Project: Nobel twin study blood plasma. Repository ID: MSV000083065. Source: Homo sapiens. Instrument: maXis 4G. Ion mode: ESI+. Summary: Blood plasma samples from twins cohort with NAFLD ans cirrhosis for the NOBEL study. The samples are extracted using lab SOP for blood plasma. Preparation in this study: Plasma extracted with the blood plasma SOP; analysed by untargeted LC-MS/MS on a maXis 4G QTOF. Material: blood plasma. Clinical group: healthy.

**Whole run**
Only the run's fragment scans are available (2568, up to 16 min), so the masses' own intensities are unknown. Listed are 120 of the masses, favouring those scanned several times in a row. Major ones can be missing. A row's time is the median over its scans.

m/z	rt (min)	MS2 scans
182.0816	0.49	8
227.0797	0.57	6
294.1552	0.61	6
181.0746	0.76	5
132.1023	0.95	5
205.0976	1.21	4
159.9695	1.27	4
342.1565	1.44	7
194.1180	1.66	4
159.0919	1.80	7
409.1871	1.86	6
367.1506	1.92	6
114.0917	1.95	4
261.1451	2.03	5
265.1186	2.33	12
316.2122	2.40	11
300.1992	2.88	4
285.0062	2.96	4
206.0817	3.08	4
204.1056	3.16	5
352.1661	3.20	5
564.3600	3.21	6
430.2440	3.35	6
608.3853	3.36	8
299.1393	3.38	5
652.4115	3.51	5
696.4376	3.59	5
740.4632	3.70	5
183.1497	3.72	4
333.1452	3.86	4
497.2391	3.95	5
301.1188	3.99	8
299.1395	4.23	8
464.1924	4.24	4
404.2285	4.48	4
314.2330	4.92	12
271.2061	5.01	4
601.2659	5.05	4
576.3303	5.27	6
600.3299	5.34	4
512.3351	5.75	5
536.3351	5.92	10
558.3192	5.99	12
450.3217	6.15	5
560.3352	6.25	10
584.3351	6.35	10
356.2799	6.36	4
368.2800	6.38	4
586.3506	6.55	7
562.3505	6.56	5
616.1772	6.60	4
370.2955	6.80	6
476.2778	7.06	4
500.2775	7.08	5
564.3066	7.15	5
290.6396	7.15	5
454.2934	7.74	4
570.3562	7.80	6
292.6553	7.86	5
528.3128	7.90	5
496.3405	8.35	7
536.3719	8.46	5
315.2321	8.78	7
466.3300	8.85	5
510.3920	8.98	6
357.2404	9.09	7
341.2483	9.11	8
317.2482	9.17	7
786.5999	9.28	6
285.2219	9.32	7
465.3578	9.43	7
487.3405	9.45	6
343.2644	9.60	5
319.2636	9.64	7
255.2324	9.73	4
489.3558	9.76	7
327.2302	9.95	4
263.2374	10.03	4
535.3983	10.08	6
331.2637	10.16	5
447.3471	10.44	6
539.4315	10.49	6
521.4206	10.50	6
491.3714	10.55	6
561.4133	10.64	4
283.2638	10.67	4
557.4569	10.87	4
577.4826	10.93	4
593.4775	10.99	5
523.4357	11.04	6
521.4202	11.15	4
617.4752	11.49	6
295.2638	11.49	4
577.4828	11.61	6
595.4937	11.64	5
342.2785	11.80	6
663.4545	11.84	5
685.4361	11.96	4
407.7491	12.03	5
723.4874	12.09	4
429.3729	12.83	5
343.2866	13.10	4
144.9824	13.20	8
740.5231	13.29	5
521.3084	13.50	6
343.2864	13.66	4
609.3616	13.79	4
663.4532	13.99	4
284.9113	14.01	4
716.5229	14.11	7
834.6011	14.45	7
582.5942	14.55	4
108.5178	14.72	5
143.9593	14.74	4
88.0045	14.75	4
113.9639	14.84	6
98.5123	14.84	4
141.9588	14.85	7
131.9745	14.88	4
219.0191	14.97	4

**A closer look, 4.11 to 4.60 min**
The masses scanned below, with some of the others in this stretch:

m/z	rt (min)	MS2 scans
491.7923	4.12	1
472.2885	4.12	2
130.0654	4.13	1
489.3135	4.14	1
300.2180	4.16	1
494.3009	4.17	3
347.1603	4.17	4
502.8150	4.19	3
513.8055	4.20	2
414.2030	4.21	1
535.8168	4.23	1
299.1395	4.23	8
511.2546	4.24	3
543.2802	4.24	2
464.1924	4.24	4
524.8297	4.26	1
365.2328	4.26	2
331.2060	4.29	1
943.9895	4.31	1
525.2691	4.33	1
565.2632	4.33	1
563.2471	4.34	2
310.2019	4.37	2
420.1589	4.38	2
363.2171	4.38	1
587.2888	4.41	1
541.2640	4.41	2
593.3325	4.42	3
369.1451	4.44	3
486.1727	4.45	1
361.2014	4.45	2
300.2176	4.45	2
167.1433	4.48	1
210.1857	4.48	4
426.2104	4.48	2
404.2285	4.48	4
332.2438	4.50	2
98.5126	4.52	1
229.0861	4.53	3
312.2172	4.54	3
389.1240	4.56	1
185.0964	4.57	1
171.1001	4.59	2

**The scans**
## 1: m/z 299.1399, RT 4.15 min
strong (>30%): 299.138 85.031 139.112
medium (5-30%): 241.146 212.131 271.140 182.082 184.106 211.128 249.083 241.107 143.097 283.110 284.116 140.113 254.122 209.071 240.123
Ion formula probably C17H19N2O3+. This scan alone may not settle the call.

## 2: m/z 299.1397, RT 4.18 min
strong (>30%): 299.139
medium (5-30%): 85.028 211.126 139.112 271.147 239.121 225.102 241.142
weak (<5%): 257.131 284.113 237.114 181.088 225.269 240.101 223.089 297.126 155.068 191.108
Ion formula C17H19N2O3+; adduct and structure open. This scan alone may not settle the call.

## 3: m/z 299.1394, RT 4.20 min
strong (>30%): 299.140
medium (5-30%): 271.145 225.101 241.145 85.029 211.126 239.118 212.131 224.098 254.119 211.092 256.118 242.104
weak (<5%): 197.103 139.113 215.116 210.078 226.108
Likely formula C17H18N2O3 ([M+H]+, ion C17H19N2O3+).

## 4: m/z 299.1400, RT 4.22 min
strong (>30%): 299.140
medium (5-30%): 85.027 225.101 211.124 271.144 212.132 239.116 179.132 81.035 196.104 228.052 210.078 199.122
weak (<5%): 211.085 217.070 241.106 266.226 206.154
Ion formula C17H19N2O3+; adduct and structure open. This scan alone may not settle the call.

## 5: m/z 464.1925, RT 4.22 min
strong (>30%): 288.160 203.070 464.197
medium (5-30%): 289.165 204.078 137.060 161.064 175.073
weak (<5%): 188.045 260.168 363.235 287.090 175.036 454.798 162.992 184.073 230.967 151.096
Likely formula C23H29NO9 ([M+H]+, ion C23H30NO9+). Likely class: Organooxygen compounds.
Candidates for C23H29NO9 [M+H]+, with the chance of each:
- 0.21 COc1cc(C=CC=CC(=O)N2CCCCC2)ccc1OC1OC(C(=O)O)C(O)C(O)C1O (in silico)
- 0.03 COc1ccc(C=CC=CC(=O)N2CCCCC2)cc1OC1OC(C(=O)O)C(O)C(O)C1O (in silico)
- 0.76 other
Peaks:
- m/z 464.197 precursor
- m/z 288.160 C17H22NO3+ (loss of C6H8O6)
- m/z 204.078 C12H12O3+•
- m/z 203.070 C12H11O3+
- m/z 137.060 C8H9O2+

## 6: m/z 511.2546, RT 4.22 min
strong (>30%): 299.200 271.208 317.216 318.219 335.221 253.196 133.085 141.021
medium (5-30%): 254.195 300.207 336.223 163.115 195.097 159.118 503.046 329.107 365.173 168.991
Ion formula C26H39O10+; adduct and structure open. This scan alone may not settle the call.

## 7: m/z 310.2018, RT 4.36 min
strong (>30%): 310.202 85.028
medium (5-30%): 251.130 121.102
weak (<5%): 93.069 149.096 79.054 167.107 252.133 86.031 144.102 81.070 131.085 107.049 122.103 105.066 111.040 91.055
Lipid: CAR 10:3 (C17H27NO4, [M+H]+).
Peaks:
- m/z 310.202 precursor
- m/z 167.107 C10H15O2+ (loss of C7H13NO2)
- m/z 149.096 C10H13O+ (loss of C7H15NO3)
- m/z 144.102 C7H14NO2+ (loss of C10H14O2)
- m/z 121.102 C9H13+ (loss of C8H15NO4)
- m/z 85.028 C4H5O2+
- m/z 79.054 C6H7+

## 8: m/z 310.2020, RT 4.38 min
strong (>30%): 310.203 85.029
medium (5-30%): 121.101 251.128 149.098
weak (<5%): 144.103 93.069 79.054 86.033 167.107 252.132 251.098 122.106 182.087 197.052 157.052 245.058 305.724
Fragments are those of a acylcarnitine. Mass fits CAR 10:3, C17H27NO4, as [M+H]+. Double-bond position and branching are not determined.
Peaks:
- m/z 310.203 precursor
- m/z 251.128 C14H19O4+ (loss of C3H9N)
- m/z 144.103 C7H14NO2+ (loss of C10H14O2)
- m/z 121.101 C9H13+ (loss of C8H15NO4)
- m/z 93.069 C7H9+
- m/z 85.029 C4H5O2+
- m/z 79.054 C6H7+

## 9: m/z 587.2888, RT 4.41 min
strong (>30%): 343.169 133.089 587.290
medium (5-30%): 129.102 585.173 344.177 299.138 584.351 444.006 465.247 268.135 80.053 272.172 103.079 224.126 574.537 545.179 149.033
Ion formula probably C33H39N4O6+. This scan alone may not settle the call.
Peaks:
- m/z 587.290 precursor
- m/z 344.177 C22H22N3O+
- m/z 299.138 C14H21NO6+•
- m/z 133.089 C9H11N+•
- m/z 129.102 C6H13N2O+

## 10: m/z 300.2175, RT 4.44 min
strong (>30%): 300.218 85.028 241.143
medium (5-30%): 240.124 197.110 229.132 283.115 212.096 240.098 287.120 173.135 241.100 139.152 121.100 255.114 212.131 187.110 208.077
Ion formula probably C16H30NO4+.

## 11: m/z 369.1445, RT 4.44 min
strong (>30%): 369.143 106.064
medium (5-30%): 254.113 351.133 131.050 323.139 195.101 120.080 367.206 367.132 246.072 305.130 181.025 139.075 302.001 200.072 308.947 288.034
Ion formula probably C20H21N2O5+. This scan alone may not settle the call.

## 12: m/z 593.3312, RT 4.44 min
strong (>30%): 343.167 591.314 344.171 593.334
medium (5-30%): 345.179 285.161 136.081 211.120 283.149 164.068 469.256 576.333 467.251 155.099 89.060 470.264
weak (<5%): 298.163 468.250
Ion formula probably C33H45N4O6+. This scan alone may not settle the call.
Peaks:
- m/z 593.334 precursor
- m/z 470.264 C26H36N3O5+ (loss of C7H9NO)
- m/z 468.250 C26H34N3O5+ (loss of C7H11NO)
- m/z 343.167 C19H23N2O4+
- m/z 285.161 C17H21N2O2+
- m/z 283.149 C22H19+

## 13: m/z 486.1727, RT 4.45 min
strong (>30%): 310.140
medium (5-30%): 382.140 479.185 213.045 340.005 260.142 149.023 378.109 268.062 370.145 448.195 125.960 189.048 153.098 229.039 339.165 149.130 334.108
Ion formula probably C23H29NNaO9+. This ion alone may not settle the call.

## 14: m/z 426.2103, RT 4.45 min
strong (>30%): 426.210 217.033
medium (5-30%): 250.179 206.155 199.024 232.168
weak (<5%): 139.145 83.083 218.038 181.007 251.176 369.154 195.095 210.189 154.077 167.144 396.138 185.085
Ion formula probably C19H33NNaO8+.
Peaks:
- m/z 426.210 precursor
- m/z 250.179 C13H25NNaO2+ (loss of C6H8O6)
- m/z 232.168 C13H23NNaO+ (loss of C6H10O7)
- m/z 217.033 C6H10NaO7+
- m/z 206.155 C13H20NO+
- m/z 199.024 C8H7O6+

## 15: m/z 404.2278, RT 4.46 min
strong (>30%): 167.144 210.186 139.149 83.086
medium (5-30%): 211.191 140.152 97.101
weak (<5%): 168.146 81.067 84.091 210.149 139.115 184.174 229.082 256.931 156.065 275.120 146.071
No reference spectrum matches. Formula candidates: C19H34NO8+, score 0.68. If right, neutral C19H30O8, [M+NH4]+. Assuming C19H34NO8+: fragment formulas: 210.186 C13H24NO+, 167.144 C11H19O+, 139.149 C10H19+, 97.101 C7H13+, 83.086 C6H11+.

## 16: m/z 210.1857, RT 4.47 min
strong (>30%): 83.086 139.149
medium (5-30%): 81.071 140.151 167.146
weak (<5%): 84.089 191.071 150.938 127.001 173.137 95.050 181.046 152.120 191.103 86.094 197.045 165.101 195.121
Ion formula probably C13H24NO+.
Peaks:
- m/z 139.149 C10H19+ (loss of C3H5NO)
- m/z 83.086 C6H11+ (loss of C7H13NO)
- m/z 81.071 C6H9+ (loss of C7H15NO)

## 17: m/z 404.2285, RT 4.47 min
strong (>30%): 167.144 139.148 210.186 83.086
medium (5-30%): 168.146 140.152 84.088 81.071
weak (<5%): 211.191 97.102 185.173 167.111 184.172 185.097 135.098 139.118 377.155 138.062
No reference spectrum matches. Formula candidates: C19H34NO8+, score 0.74. If right, neutral C19H30O8, [M+NH4]+. Assuming C19H34NO8+: fragments: 210.186 C13H24NO+, 167.144 C11H19O+, 139.148 C10H19+, 97.102 C7H13+, 83.086 C6H11+, 81.071 C6H9+.

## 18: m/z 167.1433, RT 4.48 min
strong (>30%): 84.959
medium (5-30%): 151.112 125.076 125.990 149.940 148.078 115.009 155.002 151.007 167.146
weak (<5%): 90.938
Ion formula probably C11H19O+. Much of the strong signal is not assigned to this ion.

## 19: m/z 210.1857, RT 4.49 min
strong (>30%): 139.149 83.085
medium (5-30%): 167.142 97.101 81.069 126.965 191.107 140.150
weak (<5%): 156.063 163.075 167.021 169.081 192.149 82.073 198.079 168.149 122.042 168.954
Ion formula C13H24NO+; adduct and structure open. This scan alone may not settle the call.
Peaks:
- m/z 139.149 C10H19+ (loss of C3H5NO)
- m/z 97.101 C7H13+ (loss of C6H11NO)
- m/z 83.085 C6H11+ (loss of C7H13NO)
- m/z 81.069 C6H9+ (loss of C7H15NO)

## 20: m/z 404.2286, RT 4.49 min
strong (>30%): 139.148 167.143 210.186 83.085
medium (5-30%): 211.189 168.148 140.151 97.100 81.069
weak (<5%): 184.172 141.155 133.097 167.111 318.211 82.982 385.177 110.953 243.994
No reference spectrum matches. Formula candidates: C19H34NO8+, score 0.66. If right, neutral C19H30O8, [M+NH4]+. Assuming C19H34NO8+: assigned ions: 210.186 C13H24NO+, 167.143 C11H19O+, 139.148 C10H19+, 83.085 C6H11+, 81.069 C6H9+.

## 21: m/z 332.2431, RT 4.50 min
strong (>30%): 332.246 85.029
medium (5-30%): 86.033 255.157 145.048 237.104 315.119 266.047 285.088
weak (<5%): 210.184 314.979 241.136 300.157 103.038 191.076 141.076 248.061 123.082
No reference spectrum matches. No formula scored well. By mass alone: 85.029 C4H5O2+.

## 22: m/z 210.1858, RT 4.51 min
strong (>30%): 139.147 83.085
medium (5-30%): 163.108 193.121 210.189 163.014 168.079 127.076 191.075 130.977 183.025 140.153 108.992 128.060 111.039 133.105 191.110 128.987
Ion formula probably C13H24NO+.
Peaks:
- m/z 139.147 C10H19+ (loss of C3H5NO)
- m/z 83.085 C6H11+ (loss of C7H13NO)

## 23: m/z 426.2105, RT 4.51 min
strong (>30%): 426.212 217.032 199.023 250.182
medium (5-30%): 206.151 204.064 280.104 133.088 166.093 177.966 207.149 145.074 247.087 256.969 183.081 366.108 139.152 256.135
Ion formula probably C19H33NNaO8+. This scan alone may not settle the call.
Peaks:
- m/z 426.212 precursor
- m/z 280.104 C10H18NO8+ (loss of C9H15Na)
- m/z 217.032 C6H10NaO7+
- m/z 206.151 C11H21NNaO+
- m/z 204.064 C9H11NNaO3+
- m/z 183.081 C13H11O+

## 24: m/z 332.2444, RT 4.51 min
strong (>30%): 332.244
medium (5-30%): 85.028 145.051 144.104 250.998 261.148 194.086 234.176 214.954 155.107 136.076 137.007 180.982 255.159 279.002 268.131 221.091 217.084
Ion formula C17H34NO5+; adduct and structure open. This scan alone may not settle the call.

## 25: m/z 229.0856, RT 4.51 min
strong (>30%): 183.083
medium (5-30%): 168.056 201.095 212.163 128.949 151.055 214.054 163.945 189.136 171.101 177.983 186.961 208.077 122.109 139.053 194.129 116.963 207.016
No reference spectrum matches. No formula scored well. By mass alone: 168.056 C10H6N3+.

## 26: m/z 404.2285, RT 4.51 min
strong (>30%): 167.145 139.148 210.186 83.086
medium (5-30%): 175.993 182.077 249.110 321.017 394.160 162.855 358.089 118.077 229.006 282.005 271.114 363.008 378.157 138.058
Ion formula probably C19H34NO8+. This ion alone may not settle the call.
Peaks:
- m/z 210.186 C13H24NO+ (loss of C6H10O7)
- m/z 139.148 C10H19+
- m/z 83.086 C6H11+

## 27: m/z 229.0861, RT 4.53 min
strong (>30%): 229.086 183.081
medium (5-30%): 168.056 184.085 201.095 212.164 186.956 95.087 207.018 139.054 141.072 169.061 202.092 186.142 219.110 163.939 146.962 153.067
Ion formula C14H13O3+; adduct and structure open.

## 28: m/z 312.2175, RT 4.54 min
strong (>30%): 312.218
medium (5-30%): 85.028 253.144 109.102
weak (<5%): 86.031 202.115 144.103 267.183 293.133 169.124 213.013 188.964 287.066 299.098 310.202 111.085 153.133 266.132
Level 3: CAR 10:2 | C17H29NO4 | [M+H]+. The chain is known only by its carbons and double bonds.
Peaks:
- m/z 312.218 precursor
- m/z 267.183 C15H25NO3+•
- m/z 253.144 C14H21O4+ (loss of C3H9N)
- m/z 109.102 C8H13+
- m/z 85.028 C4H5O2+

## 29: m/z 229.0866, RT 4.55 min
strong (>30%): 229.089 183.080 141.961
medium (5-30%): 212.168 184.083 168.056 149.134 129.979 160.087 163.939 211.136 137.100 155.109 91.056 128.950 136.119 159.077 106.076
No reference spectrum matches. No formula scored well. By mass alone: 168.056 C10H6N3+.

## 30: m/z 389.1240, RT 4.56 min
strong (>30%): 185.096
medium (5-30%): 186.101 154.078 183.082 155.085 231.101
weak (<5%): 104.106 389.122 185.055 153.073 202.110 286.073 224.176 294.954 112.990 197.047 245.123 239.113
Ion formula probably C20H21O8+.
Candidates for C20H22O9 [M+H-H2O]+, with the chance of each:
- 0.21 Naproxen Glucuronide, COc1ccc2cc(C(C)C(=O)OC3OC(C(=O)O)C(O)C(O)C3O)ccc2c1
- 0.79 other
Peaks:
- m/z 389.122 precursor
- m/z 185.096 C13H13O+
- m/z 155.085 C12H11+

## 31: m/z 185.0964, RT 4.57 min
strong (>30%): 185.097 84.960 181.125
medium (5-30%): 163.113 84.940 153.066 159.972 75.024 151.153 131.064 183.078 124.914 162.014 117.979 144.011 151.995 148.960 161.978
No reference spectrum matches. No formula scored well. Neutral losses: 3 H2O to 131.064.

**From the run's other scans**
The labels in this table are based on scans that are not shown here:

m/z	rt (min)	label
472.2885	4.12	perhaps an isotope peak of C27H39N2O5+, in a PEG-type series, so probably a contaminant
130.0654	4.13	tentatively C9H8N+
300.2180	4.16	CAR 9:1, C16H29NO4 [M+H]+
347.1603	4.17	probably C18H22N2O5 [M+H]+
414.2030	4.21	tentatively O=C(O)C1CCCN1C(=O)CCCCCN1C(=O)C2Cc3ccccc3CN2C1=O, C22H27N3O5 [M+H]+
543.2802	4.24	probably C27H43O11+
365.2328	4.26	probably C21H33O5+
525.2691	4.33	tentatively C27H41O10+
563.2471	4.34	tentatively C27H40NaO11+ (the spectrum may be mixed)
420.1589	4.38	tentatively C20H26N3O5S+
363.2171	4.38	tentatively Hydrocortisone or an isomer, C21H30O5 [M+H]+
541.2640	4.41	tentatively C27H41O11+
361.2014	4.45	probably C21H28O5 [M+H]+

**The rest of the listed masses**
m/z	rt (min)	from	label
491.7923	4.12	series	probably a PEG-type polymer or detergent, in a series 44.026 Da apart in neutral mass
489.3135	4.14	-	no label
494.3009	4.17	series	probably a PEG-type polymer or detergent, in a series 44.026 Da apart in neutral mass
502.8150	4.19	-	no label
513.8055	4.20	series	probably a PEG-type polymer or detergent, in a series 44.026 Da apart in neutral mass
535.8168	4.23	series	probably a PEG-type polymer or detergent, in a series 44.026 Da apart in neutral mass
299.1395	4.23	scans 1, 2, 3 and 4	probably C17H18N2O3 [M+H]+
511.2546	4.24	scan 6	probably C26H39O10+
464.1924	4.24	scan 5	probably C23H29NO9 [M+H]+
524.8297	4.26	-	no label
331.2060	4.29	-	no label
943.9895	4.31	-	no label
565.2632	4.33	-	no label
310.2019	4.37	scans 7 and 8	CAR 10:3, C17H27NO4 [M+H]+
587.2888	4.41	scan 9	tentatively C33H39N4O6+
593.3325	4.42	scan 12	tentatively C33H45N4O6+
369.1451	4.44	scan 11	tentatively C20H21N2O5+
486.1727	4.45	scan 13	tentatively C23H29NNaO9+
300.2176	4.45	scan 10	tentatively C16H30NO4+
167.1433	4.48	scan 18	tentatively C11H19O+ (the spectrum may be mixed)
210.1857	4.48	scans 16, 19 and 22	tentatively C13H24NO+
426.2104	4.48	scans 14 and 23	tentatively C19H33NNaO8+
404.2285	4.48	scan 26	tentatively C19H34NO8+
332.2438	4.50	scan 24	probably C17H34NO5+
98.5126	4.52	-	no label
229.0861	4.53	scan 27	probably C14H13O3+
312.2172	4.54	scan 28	CAR 10:2, C17H29NO4 [M+H]+
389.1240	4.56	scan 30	tentatively C20H21O8+
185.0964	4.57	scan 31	no label
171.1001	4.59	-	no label